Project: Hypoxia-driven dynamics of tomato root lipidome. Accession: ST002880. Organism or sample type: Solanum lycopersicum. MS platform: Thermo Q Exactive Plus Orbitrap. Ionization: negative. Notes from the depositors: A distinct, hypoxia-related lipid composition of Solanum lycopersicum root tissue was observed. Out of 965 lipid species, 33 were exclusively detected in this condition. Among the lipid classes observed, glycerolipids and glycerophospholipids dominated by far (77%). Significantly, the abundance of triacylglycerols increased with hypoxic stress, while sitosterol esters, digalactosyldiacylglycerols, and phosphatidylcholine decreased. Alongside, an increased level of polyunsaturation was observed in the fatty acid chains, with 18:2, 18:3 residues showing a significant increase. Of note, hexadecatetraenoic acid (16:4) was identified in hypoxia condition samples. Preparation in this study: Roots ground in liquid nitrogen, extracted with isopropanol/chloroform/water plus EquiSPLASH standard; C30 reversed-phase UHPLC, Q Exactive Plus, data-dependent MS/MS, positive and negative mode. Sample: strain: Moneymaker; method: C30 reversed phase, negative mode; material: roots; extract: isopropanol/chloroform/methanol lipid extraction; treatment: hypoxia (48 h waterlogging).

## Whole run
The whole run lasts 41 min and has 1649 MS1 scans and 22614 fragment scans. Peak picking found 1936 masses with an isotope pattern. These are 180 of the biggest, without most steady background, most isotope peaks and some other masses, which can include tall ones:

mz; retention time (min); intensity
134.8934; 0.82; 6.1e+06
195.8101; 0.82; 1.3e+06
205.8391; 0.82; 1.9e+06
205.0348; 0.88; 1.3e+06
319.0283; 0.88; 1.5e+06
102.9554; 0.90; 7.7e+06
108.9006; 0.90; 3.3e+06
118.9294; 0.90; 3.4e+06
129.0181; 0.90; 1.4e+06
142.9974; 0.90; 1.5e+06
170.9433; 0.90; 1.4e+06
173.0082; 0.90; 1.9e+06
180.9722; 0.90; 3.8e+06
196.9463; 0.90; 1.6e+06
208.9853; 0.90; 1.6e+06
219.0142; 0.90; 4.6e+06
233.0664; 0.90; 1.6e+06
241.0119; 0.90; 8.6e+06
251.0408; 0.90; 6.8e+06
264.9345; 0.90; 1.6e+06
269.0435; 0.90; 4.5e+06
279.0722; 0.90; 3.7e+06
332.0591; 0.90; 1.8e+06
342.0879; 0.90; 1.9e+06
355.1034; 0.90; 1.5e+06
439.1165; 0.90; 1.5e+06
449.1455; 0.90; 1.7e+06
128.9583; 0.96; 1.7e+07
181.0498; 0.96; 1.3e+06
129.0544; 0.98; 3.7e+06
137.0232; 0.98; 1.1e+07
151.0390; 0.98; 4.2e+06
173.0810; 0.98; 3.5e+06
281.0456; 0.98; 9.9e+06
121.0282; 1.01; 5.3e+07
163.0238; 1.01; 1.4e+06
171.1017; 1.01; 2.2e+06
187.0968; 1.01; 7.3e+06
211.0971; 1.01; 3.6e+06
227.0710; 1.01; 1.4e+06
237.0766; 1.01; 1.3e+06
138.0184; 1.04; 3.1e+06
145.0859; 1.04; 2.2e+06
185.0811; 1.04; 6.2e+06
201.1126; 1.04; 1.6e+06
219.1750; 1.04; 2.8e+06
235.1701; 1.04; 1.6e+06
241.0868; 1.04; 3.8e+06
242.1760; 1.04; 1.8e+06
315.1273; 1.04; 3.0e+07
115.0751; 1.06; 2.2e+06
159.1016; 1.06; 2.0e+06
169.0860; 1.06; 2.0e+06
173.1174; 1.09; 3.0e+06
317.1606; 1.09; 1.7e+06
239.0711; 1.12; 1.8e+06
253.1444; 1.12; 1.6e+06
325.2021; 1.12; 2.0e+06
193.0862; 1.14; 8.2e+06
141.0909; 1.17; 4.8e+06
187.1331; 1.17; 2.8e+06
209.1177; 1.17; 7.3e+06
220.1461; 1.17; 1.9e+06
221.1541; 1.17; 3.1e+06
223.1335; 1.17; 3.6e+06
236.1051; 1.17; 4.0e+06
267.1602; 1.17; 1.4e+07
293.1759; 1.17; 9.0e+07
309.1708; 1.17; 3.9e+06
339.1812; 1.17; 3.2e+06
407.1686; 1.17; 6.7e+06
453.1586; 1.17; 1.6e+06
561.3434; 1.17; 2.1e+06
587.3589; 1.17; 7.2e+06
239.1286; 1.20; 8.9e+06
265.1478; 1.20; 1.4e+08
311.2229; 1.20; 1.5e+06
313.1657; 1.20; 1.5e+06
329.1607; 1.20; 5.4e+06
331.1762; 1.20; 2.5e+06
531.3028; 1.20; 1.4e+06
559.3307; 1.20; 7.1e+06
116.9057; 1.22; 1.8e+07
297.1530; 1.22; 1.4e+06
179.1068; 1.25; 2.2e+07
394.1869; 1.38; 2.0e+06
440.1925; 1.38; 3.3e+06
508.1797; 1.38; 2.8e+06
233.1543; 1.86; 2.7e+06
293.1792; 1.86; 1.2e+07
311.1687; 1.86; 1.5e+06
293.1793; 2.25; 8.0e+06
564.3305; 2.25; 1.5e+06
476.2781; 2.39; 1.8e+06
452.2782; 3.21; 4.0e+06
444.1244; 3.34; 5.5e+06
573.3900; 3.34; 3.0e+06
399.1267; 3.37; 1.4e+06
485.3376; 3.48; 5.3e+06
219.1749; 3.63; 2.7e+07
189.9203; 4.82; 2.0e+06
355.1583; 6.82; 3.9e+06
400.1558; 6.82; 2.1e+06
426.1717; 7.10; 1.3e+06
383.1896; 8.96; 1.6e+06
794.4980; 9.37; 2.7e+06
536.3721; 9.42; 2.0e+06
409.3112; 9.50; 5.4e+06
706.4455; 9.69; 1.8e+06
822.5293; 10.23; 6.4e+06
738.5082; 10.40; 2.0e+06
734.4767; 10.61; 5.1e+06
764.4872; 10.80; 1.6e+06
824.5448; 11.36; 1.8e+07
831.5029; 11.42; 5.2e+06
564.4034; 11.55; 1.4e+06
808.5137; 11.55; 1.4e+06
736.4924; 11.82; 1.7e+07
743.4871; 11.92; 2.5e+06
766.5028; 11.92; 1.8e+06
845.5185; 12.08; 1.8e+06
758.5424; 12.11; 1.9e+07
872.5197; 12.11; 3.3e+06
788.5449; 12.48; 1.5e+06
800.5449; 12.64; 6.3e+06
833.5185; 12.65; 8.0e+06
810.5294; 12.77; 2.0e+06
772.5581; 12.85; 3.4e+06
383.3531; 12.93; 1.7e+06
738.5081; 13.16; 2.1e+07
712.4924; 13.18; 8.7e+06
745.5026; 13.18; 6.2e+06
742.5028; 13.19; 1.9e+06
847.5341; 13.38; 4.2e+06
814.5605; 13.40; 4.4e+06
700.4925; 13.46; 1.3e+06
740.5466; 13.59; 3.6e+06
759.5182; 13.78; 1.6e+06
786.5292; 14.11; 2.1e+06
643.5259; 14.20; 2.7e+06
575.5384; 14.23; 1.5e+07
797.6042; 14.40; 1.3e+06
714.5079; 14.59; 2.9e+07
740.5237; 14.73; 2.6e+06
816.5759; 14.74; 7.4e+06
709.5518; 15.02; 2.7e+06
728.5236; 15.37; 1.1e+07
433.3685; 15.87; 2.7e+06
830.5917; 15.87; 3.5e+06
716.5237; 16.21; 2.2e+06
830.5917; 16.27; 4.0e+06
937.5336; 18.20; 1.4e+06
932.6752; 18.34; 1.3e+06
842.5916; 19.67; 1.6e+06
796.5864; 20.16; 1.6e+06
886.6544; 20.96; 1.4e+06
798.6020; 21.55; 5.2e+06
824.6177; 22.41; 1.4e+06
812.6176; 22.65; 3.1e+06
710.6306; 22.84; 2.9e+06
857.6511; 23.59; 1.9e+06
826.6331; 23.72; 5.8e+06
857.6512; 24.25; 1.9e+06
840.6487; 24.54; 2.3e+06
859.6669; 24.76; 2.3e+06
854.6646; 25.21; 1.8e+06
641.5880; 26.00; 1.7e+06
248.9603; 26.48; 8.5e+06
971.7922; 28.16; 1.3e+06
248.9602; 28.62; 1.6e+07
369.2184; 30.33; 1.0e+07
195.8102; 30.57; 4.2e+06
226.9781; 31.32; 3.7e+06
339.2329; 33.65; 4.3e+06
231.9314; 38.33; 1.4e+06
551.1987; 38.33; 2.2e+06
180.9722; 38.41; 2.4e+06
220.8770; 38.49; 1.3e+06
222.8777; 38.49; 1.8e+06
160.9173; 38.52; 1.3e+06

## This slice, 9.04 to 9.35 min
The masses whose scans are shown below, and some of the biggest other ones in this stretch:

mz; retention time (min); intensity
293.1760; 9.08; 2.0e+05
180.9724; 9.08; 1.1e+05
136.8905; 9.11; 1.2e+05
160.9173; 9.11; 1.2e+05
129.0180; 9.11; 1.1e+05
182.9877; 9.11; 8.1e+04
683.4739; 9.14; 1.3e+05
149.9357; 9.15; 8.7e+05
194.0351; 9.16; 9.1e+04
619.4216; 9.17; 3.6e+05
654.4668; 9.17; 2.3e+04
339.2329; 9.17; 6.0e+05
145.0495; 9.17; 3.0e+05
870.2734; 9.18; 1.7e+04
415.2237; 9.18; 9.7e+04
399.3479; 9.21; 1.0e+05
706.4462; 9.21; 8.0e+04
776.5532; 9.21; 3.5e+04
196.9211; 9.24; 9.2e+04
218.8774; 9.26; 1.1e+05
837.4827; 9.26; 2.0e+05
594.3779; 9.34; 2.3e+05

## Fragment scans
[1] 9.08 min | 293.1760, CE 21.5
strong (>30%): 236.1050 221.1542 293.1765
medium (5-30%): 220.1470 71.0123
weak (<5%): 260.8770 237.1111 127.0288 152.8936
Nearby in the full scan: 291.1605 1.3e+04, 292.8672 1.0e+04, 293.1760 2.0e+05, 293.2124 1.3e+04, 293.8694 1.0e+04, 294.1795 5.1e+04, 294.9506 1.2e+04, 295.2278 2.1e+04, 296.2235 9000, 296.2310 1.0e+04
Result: Likely formula C17H26O4 ([M-H]-, ion C17H25O4-).
Chance of each structure for C17H26O4 [M-H]-:
- CC(C)(C)C1=CC(O)(CCC(=O)O)C=C(C(C)(C)C)C1=O (0.37)
- CCOC(=O)C1=CC(O)(C(C)(C)C)C(=O)C(C(C)(C)C)=C1 (0.04)
- (3,5-ditert-butyl-4-hydroxyphenyl) 3-hydroxypropanoate, CC(C)(C)c1cc(OC(=O)CCO)cc(C(C)(C)C)c1O (0.04)
- not listed (0.55)
Annotated peaks:
- m/z 221.1542 C14H21O2- (C3H4O2 lost)
- m/z 236.1050 C13H16O4-•
- m/z 293.1765 C17H25O4- precursor

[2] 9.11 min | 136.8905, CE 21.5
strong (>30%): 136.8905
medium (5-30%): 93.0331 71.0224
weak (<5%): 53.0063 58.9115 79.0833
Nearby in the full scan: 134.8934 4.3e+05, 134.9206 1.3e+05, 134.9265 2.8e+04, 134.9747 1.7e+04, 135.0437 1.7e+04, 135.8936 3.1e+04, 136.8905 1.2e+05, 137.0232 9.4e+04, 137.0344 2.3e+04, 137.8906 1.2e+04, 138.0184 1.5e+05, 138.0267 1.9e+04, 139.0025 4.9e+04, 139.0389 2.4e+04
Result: Reads as inorganic or metal-containing ion. A better scan would help confirm this.

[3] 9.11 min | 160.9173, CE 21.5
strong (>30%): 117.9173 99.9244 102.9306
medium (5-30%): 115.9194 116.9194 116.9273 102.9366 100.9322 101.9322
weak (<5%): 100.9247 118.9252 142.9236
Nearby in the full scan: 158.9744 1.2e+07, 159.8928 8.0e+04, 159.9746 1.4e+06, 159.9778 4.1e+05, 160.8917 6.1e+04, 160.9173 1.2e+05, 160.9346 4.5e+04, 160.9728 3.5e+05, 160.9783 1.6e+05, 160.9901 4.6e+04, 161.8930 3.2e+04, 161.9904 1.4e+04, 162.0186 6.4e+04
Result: Reads as inorganic or metal-containing ion. The spectrum may be mixed.

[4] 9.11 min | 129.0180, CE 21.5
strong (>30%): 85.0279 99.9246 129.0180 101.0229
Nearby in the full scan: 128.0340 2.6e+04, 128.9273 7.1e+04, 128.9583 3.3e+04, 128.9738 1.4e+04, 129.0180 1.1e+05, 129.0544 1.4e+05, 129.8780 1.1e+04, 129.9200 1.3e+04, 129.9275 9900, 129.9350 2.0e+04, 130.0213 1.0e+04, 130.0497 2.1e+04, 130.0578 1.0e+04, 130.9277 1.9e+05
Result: Reads as inorganic or metal-containing ion. A better scan would help confirm this. The spectrum may be mixed.

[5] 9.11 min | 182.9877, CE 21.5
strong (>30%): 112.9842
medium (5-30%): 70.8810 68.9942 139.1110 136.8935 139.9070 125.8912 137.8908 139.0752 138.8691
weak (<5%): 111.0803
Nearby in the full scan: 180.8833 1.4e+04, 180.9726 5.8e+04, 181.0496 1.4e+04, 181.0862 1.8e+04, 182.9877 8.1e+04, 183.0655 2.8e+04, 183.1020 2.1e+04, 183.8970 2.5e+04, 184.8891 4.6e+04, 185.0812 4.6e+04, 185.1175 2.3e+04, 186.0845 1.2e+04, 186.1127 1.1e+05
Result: Reads as inorganic or metal-containing ion.

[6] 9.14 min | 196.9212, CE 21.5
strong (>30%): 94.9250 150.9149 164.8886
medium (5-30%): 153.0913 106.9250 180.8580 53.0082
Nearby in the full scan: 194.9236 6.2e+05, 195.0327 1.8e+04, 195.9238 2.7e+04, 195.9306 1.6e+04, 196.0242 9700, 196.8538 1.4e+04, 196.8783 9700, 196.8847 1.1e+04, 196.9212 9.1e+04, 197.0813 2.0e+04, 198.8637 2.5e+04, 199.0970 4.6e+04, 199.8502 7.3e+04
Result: Reads as inorganic or metal-containing ion.

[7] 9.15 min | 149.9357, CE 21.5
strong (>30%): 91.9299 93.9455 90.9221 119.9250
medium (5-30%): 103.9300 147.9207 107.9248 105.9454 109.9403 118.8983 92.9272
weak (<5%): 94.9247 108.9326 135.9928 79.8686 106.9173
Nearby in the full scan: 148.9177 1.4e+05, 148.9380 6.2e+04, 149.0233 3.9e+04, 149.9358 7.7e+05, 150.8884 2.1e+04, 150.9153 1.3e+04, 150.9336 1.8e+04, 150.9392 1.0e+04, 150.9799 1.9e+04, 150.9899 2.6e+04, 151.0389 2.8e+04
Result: Reads as inorganic or metal-containing ion.

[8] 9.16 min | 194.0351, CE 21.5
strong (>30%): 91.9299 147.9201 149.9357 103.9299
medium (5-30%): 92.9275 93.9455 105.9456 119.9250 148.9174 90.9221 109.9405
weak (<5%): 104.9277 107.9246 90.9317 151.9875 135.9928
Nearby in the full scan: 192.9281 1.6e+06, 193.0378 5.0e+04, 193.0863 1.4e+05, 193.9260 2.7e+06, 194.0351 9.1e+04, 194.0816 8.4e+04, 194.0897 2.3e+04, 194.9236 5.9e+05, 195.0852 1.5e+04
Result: Reads as inorganic or metal-containing ion. The spectrum may be mixed.

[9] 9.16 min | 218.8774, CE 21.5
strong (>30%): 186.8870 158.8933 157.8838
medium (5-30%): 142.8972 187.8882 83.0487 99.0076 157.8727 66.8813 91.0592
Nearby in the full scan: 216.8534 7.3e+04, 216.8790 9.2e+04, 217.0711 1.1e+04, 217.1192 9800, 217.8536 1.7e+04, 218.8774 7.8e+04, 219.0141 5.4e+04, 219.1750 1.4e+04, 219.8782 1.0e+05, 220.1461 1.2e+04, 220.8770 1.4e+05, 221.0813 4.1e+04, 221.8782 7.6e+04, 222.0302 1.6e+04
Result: Reads as inorganic or metal-containing ion.

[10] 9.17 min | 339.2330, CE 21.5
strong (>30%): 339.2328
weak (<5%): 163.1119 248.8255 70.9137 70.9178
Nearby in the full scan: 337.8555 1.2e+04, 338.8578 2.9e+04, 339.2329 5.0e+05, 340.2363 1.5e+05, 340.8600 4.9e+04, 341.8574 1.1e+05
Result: Tentatively 2,2`-Methylenebis(6-tert-butyl-p-cresol), Cc1cc(Cc2cc(C)cc(C(C)(C)C)c2O)c(O)c(C(C)(C)C)c1 or a related isomer (C23H32O2, [M-H]-).

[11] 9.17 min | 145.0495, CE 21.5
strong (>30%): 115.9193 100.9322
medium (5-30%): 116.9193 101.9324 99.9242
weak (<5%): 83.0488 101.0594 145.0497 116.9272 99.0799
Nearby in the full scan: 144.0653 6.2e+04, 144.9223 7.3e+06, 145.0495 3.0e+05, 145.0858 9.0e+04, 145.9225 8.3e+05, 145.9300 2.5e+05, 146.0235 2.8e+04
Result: Reads as inorganic or metal-containing ion. The spectrum may be mixed.

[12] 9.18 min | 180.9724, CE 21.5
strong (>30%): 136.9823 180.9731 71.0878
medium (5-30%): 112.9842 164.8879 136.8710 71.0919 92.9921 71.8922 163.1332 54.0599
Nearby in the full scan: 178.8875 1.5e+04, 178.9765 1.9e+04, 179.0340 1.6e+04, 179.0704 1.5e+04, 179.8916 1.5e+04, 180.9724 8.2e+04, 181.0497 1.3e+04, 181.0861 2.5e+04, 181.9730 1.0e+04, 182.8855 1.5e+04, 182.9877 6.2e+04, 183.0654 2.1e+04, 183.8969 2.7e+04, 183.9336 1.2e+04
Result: Reads as inorganic or metal-containing ion.

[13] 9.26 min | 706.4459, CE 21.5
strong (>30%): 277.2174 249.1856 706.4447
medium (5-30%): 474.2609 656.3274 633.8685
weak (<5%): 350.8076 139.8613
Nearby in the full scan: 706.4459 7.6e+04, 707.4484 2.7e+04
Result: [M-H]- of PE 34:6, C39H66NO8P.
Annotated peaks:
- m/z 249.1856 C16H25O2-
- m/z 277.2174 C18H29O2-
- m/z 706.4447 C39H65NO8P- precursor

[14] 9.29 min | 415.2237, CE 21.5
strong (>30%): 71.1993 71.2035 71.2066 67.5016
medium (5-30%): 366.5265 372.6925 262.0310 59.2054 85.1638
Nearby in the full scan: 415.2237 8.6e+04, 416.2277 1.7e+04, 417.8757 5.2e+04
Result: Tentative composition C23H31N2O5-. Another ion of the same compound would help confirm this. Much of the strong signal is not assigned to this ion.

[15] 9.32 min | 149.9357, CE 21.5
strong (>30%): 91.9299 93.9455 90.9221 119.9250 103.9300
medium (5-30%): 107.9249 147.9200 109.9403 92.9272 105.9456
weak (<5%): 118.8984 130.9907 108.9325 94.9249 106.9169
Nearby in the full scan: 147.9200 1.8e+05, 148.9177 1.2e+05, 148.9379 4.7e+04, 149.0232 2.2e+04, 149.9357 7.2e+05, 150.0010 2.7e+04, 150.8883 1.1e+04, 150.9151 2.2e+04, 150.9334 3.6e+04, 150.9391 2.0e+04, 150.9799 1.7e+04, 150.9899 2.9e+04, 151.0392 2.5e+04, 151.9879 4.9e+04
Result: Reads as inorganic or metal-containing ion.

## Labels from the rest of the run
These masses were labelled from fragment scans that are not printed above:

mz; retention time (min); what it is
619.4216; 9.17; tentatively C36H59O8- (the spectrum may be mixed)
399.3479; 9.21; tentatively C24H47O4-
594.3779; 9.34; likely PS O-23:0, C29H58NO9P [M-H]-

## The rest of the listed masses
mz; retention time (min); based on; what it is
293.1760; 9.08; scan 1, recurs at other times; probably C17H26O4 [M-H]- (perhaps background, or a peak's tail)
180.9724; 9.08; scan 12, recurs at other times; probably an inorganic or metal-containing ion (perhaps background, or a peak's tail)
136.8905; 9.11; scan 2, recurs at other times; probably an inorganic or metal-containing ion (perhaps background, or a peak's tail)
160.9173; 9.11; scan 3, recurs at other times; probably an inorganic or metal-containing ion (perhaps background, or a peak's tail)
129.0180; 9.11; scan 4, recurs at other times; probably an inorganic or metal-containing ion (perhaps background, or a peak's tail)
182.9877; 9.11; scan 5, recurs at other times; probably an inorganic or metal-containing ion (perhaps background, or a peak's tail)
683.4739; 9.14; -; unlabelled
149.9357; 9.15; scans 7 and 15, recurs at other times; probably an inorganic or metal-containing ion (perhaps background, or a peak's tail)
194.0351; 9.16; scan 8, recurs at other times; probably an inorganic or metal-containing ion (perhaps background, or a peak's tail)
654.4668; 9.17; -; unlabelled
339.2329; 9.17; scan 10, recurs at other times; tentatively 2,2`-Methylenebis(6-tert-butyl-p-cresol) or an isomer, C23H32O2 [M-H]-, usually a lab contaminant (perhaps background, or a peak's tail)
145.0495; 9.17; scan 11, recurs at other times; probably an inorganic or metal-containing ion (perhaps background, or a peak's tail)
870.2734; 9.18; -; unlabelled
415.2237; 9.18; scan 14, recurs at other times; tentatively C23H31N2O5- (the spectrum may be mixed) (perhaps background, or a peak's tail)
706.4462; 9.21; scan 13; PE 34:6, C39H66NO8P [M-H]-
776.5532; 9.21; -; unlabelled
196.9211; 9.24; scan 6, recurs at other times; probably an inorganic or metal-containing ion (perhaps background, or a peak's tail)
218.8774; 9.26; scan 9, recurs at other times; probably an inorganic or metal-containing ion (perhaps background, or a peak's tail)
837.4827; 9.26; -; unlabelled